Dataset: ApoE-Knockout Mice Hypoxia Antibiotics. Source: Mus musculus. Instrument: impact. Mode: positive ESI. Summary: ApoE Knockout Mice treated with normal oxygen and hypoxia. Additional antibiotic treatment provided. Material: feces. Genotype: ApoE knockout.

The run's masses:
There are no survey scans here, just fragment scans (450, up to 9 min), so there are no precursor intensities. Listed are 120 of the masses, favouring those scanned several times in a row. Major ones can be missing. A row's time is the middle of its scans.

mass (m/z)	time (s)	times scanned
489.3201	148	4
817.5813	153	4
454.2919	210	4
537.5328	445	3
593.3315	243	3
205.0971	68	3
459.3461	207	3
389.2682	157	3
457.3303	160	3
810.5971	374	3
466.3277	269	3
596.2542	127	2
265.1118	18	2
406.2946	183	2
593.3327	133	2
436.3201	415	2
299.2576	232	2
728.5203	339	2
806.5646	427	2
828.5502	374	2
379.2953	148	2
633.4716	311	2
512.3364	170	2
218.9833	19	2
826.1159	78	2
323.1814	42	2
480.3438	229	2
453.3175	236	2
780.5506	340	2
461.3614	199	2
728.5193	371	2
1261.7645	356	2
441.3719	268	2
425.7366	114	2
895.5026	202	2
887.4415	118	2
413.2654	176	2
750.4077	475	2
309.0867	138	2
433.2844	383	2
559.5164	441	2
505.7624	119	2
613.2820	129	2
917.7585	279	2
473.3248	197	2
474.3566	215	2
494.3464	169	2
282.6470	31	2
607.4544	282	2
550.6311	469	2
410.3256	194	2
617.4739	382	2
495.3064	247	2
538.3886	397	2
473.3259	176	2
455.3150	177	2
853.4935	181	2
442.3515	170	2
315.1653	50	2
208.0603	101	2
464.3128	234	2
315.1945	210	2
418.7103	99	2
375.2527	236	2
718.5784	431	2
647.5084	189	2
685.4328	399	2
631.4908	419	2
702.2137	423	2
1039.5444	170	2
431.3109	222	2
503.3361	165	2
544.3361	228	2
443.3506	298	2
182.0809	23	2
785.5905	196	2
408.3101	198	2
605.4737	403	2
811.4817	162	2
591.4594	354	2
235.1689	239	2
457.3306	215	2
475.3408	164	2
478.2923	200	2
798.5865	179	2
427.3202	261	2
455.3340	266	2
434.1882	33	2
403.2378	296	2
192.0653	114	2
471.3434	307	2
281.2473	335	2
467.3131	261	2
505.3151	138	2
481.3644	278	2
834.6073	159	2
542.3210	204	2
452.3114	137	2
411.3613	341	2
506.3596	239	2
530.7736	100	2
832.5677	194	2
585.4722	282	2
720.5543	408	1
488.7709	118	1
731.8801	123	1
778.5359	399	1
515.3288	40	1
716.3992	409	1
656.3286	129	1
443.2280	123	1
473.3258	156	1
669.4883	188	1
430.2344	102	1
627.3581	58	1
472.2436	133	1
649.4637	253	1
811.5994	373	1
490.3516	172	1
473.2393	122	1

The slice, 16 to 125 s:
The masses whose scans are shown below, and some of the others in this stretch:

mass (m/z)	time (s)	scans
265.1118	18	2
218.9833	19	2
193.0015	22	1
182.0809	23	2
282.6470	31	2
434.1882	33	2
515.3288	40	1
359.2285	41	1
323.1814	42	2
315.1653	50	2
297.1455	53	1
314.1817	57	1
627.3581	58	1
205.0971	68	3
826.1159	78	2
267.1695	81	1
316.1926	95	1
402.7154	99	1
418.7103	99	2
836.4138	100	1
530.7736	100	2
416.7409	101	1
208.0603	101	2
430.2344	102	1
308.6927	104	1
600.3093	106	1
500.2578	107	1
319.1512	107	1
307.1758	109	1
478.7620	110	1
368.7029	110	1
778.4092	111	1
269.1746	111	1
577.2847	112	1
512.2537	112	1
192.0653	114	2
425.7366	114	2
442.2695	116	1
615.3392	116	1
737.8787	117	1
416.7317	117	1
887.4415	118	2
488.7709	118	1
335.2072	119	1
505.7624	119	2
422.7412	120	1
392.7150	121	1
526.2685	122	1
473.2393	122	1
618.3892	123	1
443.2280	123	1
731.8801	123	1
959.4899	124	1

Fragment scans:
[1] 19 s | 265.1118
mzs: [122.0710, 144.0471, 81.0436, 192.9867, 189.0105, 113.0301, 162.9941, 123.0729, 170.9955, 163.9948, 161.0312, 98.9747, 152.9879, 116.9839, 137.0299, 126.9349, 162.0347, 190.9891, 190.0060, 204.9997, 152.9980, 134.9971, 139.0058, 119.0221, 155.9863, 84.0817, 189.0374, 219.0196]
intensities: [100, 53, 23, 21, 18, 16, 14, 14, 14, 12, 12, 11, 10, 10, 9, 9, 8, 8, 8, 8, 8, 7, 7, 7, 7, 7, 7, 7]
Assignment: Composition C12H17N4OS+; not identified further. Estimated probability 0.97. Likely class: Diazines.
Assigned peaks:
- 81.0436 C4H5N2+
- 122.0710 C6H8N3+
- 139.0058 C4H3N4S+
- 144.0471 C6H10NOS+

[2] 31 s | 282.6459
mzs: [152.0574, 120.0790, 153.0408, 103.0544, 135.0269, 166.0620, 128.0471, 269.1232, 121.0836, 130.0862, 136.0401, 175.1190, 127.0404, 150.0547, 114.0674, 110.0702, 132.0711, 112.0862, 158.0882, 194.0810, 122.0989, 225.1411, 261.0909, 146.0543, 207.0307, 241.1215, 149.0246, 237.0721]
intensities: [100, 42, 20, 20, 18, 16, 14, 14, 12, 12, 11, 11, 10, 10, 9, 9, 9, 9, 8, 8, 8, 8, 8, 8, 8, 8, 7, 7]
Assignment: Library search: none. No confident formula.

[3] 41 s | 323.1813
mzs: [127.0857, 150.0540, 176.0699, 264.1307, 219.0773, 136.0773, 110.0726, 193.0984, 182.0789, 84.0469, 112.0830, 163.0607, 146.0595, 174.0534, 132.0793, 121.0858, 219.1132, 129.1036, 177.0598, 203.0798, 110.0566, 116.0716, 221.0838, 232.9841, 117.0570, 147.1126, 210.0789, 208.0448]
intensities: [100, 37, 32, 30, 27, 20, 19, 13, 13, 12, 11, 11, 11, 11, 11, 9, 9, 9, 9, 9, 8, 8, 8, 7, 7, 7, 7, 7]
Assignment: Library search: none. No confident formula. Small ions: 132.0793 C9H10N+, 121.0858 C5H13O3+.

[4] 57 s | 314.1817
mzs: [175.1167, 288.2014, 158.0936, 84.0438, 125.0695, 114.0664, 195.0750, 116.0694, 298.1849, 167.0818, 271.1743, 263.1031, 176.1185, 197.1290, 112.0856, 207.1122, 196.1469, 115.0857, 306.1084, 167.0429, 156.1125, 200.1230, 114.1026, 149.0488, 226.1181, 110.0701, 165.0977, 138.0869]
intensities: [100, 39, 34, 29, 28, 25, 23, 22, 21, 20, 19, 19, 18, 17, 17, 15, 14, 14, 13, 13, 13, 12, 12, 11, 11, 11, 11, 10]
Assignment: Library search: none. No confident formula. Losses from the precursor: HNCO to 271.1743. Small ions: 116.0694 C5H10NO2+, 115.0857 C5H11N2O+, 112.0856 C5H10N3+, 110.0701 C5H8N3+, 84.0438 C4H6NO+. Often a marker: 84.0438 (glutamate or glutamine fragment); isomers are possible.

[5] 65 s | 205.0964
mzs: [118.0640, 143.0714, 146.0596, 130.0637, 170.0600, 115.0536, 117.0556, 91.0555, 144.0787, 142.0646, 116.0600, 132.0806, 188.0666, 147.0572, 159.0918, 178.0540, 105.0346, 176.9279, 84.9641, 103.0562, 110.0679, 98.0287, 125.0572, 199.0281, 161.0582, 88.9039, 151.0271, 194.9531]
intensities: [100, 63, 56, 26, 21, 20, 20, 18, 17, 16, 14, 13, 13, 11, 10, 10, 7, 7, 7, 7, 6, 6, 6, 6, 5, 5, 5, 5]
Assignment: Tentative: Tryptophan (C11H12N2O2, [M+H]+), NC(Cc1c[nH]c2ccccc12)C(=O)O, or a close isomer.
Assigned peaks:
- 115.0536 C9H7+ loss of C2H6N2O2
- 118.0640 C8H8N+ loss of C3H5NO2
- 130.0637 C9H8N+ loss of C2H5NO2
- 132.0806 C9H10N+ loss of C2H3NO2
- 142.0646 C10H8N+ loss of CH5NO2
- 143.0714 C10H9N+•
- 146.0596 C9H8NO+ loss of C2H5NO
- 159.0918 C10H11N2+ loss of CH2O2
- 170.0600 C11H8NO+ loss of H2O + NH3

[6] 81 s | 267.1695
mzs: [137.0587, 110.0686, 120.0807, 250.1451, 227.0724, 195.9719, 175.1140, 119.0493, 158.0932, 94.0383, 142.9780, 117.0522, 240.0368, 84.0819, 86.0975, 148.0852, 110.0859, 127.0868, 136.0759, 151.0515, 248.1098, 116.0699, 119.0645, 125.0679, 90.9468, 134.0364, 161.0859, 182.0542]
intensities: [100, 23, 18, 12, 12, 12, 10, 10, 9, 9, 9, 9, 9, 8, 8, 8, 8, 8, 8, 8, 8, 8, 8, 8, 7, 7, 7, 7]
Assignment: Likely formula C14H22N2O3 ([M+H]+, ion C14H23N2O3+). Estimated probability 0.77.
Assigned peaks:
- 116.0699 C5H10NO2+
- 119.0493 C8H7O+
- 120.0807 C8H10N+
- 127.0868 C6H11N2O+
- 136.0759 C8H10NO+
- 137.0587 C8H9O2+

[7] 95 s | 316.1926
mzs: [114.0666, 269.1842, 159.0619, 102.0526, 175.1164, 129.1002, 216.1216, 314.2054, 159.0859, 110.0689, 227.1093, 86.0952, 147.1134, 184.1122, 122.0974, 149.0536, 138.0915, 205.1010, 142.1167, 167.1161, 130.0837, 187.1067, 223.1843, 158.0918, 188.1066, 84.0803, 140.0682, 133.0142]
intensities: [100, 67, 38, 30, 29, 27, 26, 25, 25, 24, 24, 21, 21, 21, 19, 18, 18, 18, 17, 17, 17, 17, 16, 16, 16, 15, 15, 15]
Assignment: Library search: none. No confident formula. Small ions: 138.0915 C8H12NO+, 86.0952 C5H12N+, 84.0803 C5H10N+. Often a marker: 86.0952 (leucine or isoleucine immonium), 84.0803 (lysine or pipecolate immonium); isomers are possible.

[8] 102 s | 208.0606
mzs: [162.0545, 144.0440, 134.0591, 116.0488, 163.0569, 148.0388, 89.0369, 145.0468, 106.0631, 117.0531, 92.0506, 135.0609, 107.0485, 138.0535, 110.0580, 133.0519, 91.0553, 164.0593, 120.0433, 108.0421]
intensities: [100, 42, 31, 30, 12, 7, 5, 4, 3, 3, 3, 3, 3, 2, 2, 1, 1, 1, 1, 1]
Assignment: Composition C10H10NO4+; not identified further. Estimated probability 1.00. Likely class: Indoles and derivatives.
Assigned peaks:
- 116.0488 C8H6N+ loss of C2H4O4
- 134.0591 C8H8NO+ loss of C2H2O3
- 144.0440 C9H6NO+ loss of CH2O2 + H2O
- 148.0388 C8H6NO2+ loss of C2H4O2
- 162.0545 C9H8NO2+ loss of CH2O2

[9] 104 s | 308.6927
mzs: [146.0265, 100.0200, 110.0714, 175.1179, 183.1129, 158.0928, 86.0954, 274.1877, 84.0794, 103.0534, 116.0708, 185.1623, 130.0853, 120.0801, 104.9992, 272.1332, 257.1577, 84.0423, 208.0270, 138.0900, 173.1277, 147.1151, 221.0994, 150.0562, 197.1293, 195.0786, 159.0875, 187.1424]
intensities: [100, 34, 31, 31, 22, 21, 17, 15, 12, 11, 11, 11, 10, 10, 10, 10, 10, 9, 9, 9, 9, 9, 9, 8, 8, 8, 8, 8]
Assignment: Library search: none. No confident formula. Small ions: 103.0534 C8H7+, 86.0954 C5H12N+, 84.0794 C5H10N+. Often a marker: 86.0954 (leucine or isoleucine immonium); isomers are possible.

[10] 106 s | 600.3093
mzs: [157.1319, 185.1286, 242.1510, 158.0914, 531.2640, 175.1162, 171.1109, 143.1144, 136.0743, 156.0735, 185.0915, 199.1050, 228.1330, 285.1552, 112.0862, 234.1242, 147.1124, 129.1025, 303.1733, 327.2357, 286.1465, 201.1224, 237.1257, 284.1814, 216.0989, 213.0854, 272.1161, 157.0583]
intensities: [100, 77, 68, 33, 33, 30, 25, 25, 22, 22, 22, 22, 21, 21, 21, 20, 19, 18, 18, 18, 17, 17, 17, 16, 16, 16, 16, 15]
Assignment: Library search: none. No confident formula. Small ions: 158.0914 C6H12N3O2+, 129.1025 C6H13N2O+, 112.0862 C5H10N3+.

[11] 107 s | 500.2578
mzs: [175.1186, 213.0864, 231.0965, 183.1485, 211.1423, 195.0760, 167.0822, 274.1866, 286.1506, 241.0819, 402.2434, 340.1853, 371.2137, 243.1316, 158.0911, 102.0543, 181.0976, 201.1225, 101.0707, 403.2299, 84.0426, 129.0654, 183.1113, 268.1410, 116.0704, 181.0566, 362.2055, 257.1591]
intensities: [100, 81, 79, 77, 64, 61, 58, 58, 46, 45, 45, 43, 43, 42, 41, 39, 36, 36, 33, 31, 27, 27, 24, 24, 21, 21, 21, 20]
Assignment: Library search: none. No confident formula. Losses from the precursor: C5H7NO3 to 371.2137. Small ions: 158.0911 C6H12N3O2+, 116.0704 C5H10NO2+, 102.0543 C4H8NO2+, 101.0707 C4H9N2O+.

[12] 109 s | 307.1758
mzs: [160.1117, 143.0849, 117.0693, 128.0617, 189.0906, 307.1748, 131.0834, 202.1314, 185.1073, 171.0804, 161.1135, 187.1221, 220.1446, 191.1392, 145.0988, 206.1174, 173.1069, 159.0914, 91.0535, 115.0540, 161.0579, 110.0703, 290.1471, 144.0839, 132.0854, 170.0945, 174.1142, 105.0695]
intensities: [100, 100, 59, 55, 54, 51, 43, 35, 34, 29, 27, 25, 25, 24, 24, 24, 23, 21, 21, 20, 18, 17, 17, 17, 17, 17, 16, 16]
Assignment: Likely formula C15H22N4O3 ([M+H]+, ion C15H23N4O3+). Estimated probability 0.73.
Assigned peaks:
- 91.0535 C7H7+
- 105.0695 C8H9+
- 110.0703 C5H8N3+
- 115.0540 C9H7+
- 117.0693 C9H9+
- 128.0617 C10H8+•
- 143.0849 C11H11+
- 159.0914 C10H11N2+
- 160.1117 C11H14N+
- 161.0579 C8H7N3O+•
- 171.0804 C12H11O+
- 173.1069 C11H13N2+
- 174.1142 C11H14N2+•
- 185.1073 C12H13N2+
- 187.1221 C12H15N2+
- 189.0906 C12H13O2+
- 206.1174 C12H16NO2+
- 290.1471 C15H20N3O3+ loss of NH3
- 307.1748 C15H23N4O3+ (precursor)

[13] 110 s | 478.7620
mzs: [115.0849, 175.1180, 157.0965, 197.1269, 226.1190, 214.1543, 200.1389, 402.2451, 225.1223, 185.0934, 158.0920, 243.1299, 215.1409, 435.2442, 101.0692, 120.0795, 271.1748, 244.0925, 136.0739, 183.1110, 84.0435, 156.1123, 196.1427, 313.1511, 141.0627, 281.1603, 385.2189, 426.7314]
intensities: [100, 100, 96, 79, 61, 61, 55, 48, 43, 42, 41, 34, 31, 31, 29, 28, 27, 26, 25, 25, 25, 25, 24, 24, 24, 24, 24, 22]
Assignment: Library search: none. No confident formula. Small ions: 120.0795 C8H10N+, 84.0435 C4H6NO+. Often a marker: 120.0795 (phenylalanine immonium), 84.0435 (glutamate or glutamine fragment); isomers are possible.

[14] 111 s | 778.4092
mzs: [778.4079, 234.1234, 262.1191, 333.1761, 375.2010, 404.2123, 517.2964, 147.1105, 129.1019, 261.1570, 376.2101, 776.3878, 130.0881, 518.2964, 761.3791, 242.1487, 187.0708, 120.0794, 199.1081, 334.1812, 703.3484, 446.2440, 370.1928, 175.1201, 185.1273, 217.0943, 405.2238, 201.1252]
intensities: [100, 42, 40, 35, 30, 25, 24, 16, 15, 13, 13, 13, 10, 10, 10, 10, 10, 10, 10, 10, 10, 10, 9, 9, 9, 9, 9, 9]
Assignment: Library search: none. No confident formula. Losses from the precursor: NH3 to 761.3791. Small ions: 129.1019 C6H13N2O+, 120.0794 C8H10N+. Often a marker: 120.0794 (phenylalanine immonium); isomers are possible.

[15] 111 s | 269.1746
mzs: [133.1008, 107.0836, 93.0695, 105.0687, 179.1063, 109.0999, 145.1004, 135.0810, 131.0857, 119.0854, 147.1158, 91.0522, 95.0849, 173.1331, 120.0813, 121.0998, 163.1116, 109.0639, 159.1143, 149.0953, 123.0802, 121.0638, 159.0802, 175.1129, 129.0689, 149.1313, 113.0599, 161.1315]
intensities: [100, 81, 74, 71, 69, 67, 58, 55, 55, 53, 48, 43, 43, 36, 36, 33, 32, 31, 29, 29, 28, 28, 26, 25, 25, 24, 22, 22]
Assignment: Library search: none. No confident formula. Small ions: 163.1116 C11H15O+, 161.1315 C12H17+, 149.1313 C11H17+, 147.1158 C11H15+, 133.1008 C10H13+, 123.0802 C8H11O+, 121.0998 C9H13+, 119.0854 C9H11+, 113.0599 C6H9O2+, 109.0999 C8H13+, 105.0687 C8H9+, 95.0849 C7H11+, 93.0695 C7H9+.

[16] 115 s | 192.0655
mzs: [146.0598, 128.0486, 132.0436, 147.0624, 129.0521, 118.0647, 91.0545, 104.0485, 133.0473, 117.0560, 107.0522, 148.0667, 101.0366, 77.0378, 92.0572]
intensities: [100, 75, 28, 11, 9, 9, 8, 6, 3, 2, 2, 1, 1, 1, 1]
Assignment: C10H9NO3, seen as [M+H]+. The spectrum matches (2-oxo-2,3-dihydro-1H-indol-3-yl)acetic acid, c12ccccc1N=C(O)C2CC(=O)O (MSI level 2). Ambiguous: 2-oxo-1,2,3,4-tetrahydroquinoline-4-carboxylic acid (O=C1CC(C(=O)O)c2ccccc2N1) fits too.
Assigned peaks:
- 91.0545 C7H7+
- 104.0485 C7H6N+ loss of C3H4O3
- 118.0647 C8H8N+ loss of C2H2O3
- 128.0486 C9H6N+ loss of CH2O2 + H2O
- 132.0436 C8H6NO+ loss of C2H4O2
- 146.0598 C9H8NO+ loss of CH2O2

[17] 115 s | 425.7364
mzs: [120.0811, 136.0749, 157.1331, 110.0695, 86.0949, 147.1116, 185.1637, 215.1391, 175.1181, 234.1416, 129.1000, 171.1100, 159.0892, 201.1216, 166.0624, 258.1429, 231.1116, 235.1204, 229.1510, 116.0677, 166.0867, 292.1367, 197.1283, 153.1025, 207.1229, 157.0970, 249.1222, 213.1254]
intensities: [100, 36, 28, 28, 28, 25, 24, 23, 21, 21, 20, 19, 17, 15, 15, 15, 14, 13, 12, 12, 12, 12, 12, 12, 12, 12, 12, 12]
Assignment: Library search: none. No confident formula. Small ions: 157.1331 C8H17N2O+, 147.1116 C6H15N2O2+, 120.0811 C8H10N+. Often a marker: 120.0811 (phenylalanine immonium); isomers are possible.

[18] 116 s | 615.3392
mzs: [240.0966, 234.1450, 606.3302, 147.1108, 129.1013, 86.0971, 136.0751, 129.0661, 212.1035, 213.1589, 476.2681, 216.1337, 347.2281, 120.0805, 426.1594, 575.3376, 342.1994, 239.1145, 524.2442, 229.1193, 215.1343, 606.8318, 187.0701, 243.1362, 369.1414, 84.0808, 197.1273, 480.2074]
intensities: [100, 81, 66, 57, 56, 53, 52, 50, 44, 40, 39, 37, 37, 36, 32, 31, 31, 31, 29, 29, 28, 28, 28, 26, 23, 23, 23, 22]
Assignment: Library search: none. No confident formula. Small ions: 136.0751 C8H10NO+, 120.0805 C8H10N+, 84.0808 C5H10N+. Often a marker: 136.0751 (tyrosine immonium), 120.0805 (phenylalanine immonium), 84.0808 (lysine or pipecolate immonium); isomers are possible.

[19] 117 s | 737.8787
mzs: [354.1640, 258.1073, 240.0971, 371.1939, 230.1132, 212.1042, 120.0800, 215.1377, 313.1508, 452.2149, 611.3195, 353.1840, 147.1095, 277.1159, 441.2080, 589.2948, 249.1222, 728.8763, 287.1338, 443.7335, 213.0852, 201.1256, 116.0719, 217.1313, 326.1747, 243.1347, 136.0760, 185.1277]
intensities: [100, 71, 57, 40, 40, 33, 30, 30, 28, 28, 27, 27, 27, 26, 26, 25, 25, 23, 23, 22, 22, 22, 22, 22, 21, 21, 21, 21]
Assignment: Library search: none. No confident formula. Small ions: 120.0800 C8H10N+. Often a marker: 120.0800 (phenylalanine immonium); isomers are possible.

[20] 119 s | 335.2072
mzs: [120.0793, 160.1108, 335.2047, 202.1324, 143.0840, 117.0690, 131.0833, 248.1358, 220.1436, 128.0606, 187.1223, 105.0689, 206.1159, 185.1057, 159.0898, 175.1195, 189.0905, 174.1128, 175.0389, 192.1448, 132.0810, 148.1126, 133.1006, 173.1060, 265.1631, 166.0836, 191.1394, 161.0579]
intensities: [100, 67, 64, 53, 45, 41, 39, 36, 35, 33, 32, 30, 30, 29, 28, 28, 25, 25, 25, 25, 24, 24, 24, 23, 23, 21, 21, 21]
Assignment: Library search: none. Candidate ion formulas, none certain: C17H27N4O3+ 0.23. Small ions: 173.1060 C11H13N2+, 160.1108 C11H14N+, 143.0840 C11H11+, 133.1006 C10H13+, 132.0810 C9H10N+, 120.0793 C8H10N+, 117.0690 C9H9+, 105.0689 C8H9+. Often a marker: 120.0793 (phenylalanine immonium); isomers are possible.

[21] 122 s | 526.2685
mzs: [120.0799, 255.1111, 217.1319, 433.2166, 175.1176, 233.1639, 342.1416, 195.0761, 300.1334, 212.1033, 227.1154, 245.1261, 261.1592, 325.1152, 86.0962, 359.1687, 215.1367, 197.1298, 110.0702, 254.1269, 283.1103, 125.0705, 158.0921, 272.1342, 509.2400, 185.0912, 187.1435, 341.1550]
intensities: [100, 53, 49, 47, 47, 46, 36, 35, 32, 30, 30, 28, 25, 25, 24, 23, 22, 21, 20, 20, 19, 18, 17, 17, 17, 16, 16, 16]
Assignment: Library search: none. Candidate ion formulas, none certain: C24H40N5O6S+ 0.16. Losses from the precursor: NH3 to 509.2400. Small ions: 125.0705 C6H9N2O+, 120.0799 C8H10N+, 110.0702 C5H8N3+, 86.0962 C5H12N+. Often a marker: 120.0799 (phenylalanine immonium), 110.0702 (histidine immonium), 86.0962 (leucine or isoleucine immonium); isomers are possible.

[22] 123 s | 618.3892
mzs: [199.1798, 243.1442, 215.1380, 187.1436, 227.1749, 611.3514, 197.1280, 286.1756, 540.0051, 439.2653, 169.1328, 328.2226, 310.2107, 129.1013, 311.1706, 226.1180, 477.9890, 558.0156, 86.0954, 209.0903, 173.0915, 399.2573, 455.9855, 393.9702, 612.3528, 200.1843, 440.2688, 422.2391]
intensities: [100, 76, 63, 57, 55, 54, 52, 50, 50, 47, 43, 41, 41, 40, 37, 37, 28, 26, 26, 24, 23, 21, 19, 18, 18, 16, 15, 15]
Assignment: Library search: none. No confident formula. Small ions: 86.0954 C5H12N+. Often a marker: 86.0954 (leucine or isoleucine immonium); isomers are possible.

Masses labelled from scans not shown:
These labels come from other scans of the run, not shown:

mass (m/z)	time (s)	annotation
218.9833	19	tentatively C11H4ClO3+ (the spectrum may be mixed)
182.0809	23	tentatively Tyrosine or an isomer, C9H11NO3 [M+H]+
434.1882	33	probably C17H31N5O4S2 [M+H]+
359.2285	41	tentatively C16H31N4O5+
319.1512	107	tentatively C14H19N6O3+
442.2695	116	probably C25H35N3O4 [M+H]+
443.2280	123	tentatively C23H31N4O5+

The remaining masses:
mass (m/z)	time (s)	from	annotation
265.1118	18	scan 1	C12H17N4OS+
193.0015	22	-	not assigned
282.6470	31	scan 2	not assigned
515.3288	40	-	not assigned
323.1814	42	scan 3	not assigned
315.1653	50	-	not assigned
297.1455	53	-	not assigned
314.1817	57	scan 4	not assigned
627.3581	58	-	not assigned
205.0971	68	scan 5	tentatively Tryptophan or an isomer, C11H12N2O2 [M+H]+
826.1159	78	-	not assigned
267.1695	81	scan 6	probably C14H22N2O3 [M+H]+
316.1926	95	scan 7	not assigned
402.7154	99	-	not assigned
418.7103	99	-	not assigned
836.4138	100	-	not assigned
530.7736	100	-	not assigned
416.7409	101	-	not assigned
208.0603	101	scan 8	C10H10NO4+
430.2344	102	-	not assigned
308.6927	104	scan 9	not assigned
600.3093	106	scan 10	not assigned
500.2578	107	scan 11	not assigned
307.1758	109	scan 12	probably C15H22N4O3 [M+H]+
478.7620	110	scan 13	not assigned
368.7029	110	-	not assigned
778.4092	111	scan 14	not assigned
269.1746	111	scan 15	not assigned
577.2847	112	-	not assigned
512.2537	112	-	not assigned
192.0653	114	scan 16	putatively (2-oxo-2,3-dihydro-1H-indol-3-yl)acetic acid or an isomer, C10H9NO3 [M+H]+
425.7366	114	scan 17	not assigned
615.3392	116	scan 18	not assigned
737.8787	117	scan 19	not assigned
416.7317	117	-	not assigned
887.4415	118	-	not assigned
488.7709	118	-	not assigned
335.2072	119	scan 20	not assigned
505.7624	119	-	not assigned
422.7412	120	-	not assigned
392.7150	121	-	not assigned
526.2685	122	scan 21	not assigned
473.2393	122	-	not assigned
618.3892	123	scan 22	not assigned
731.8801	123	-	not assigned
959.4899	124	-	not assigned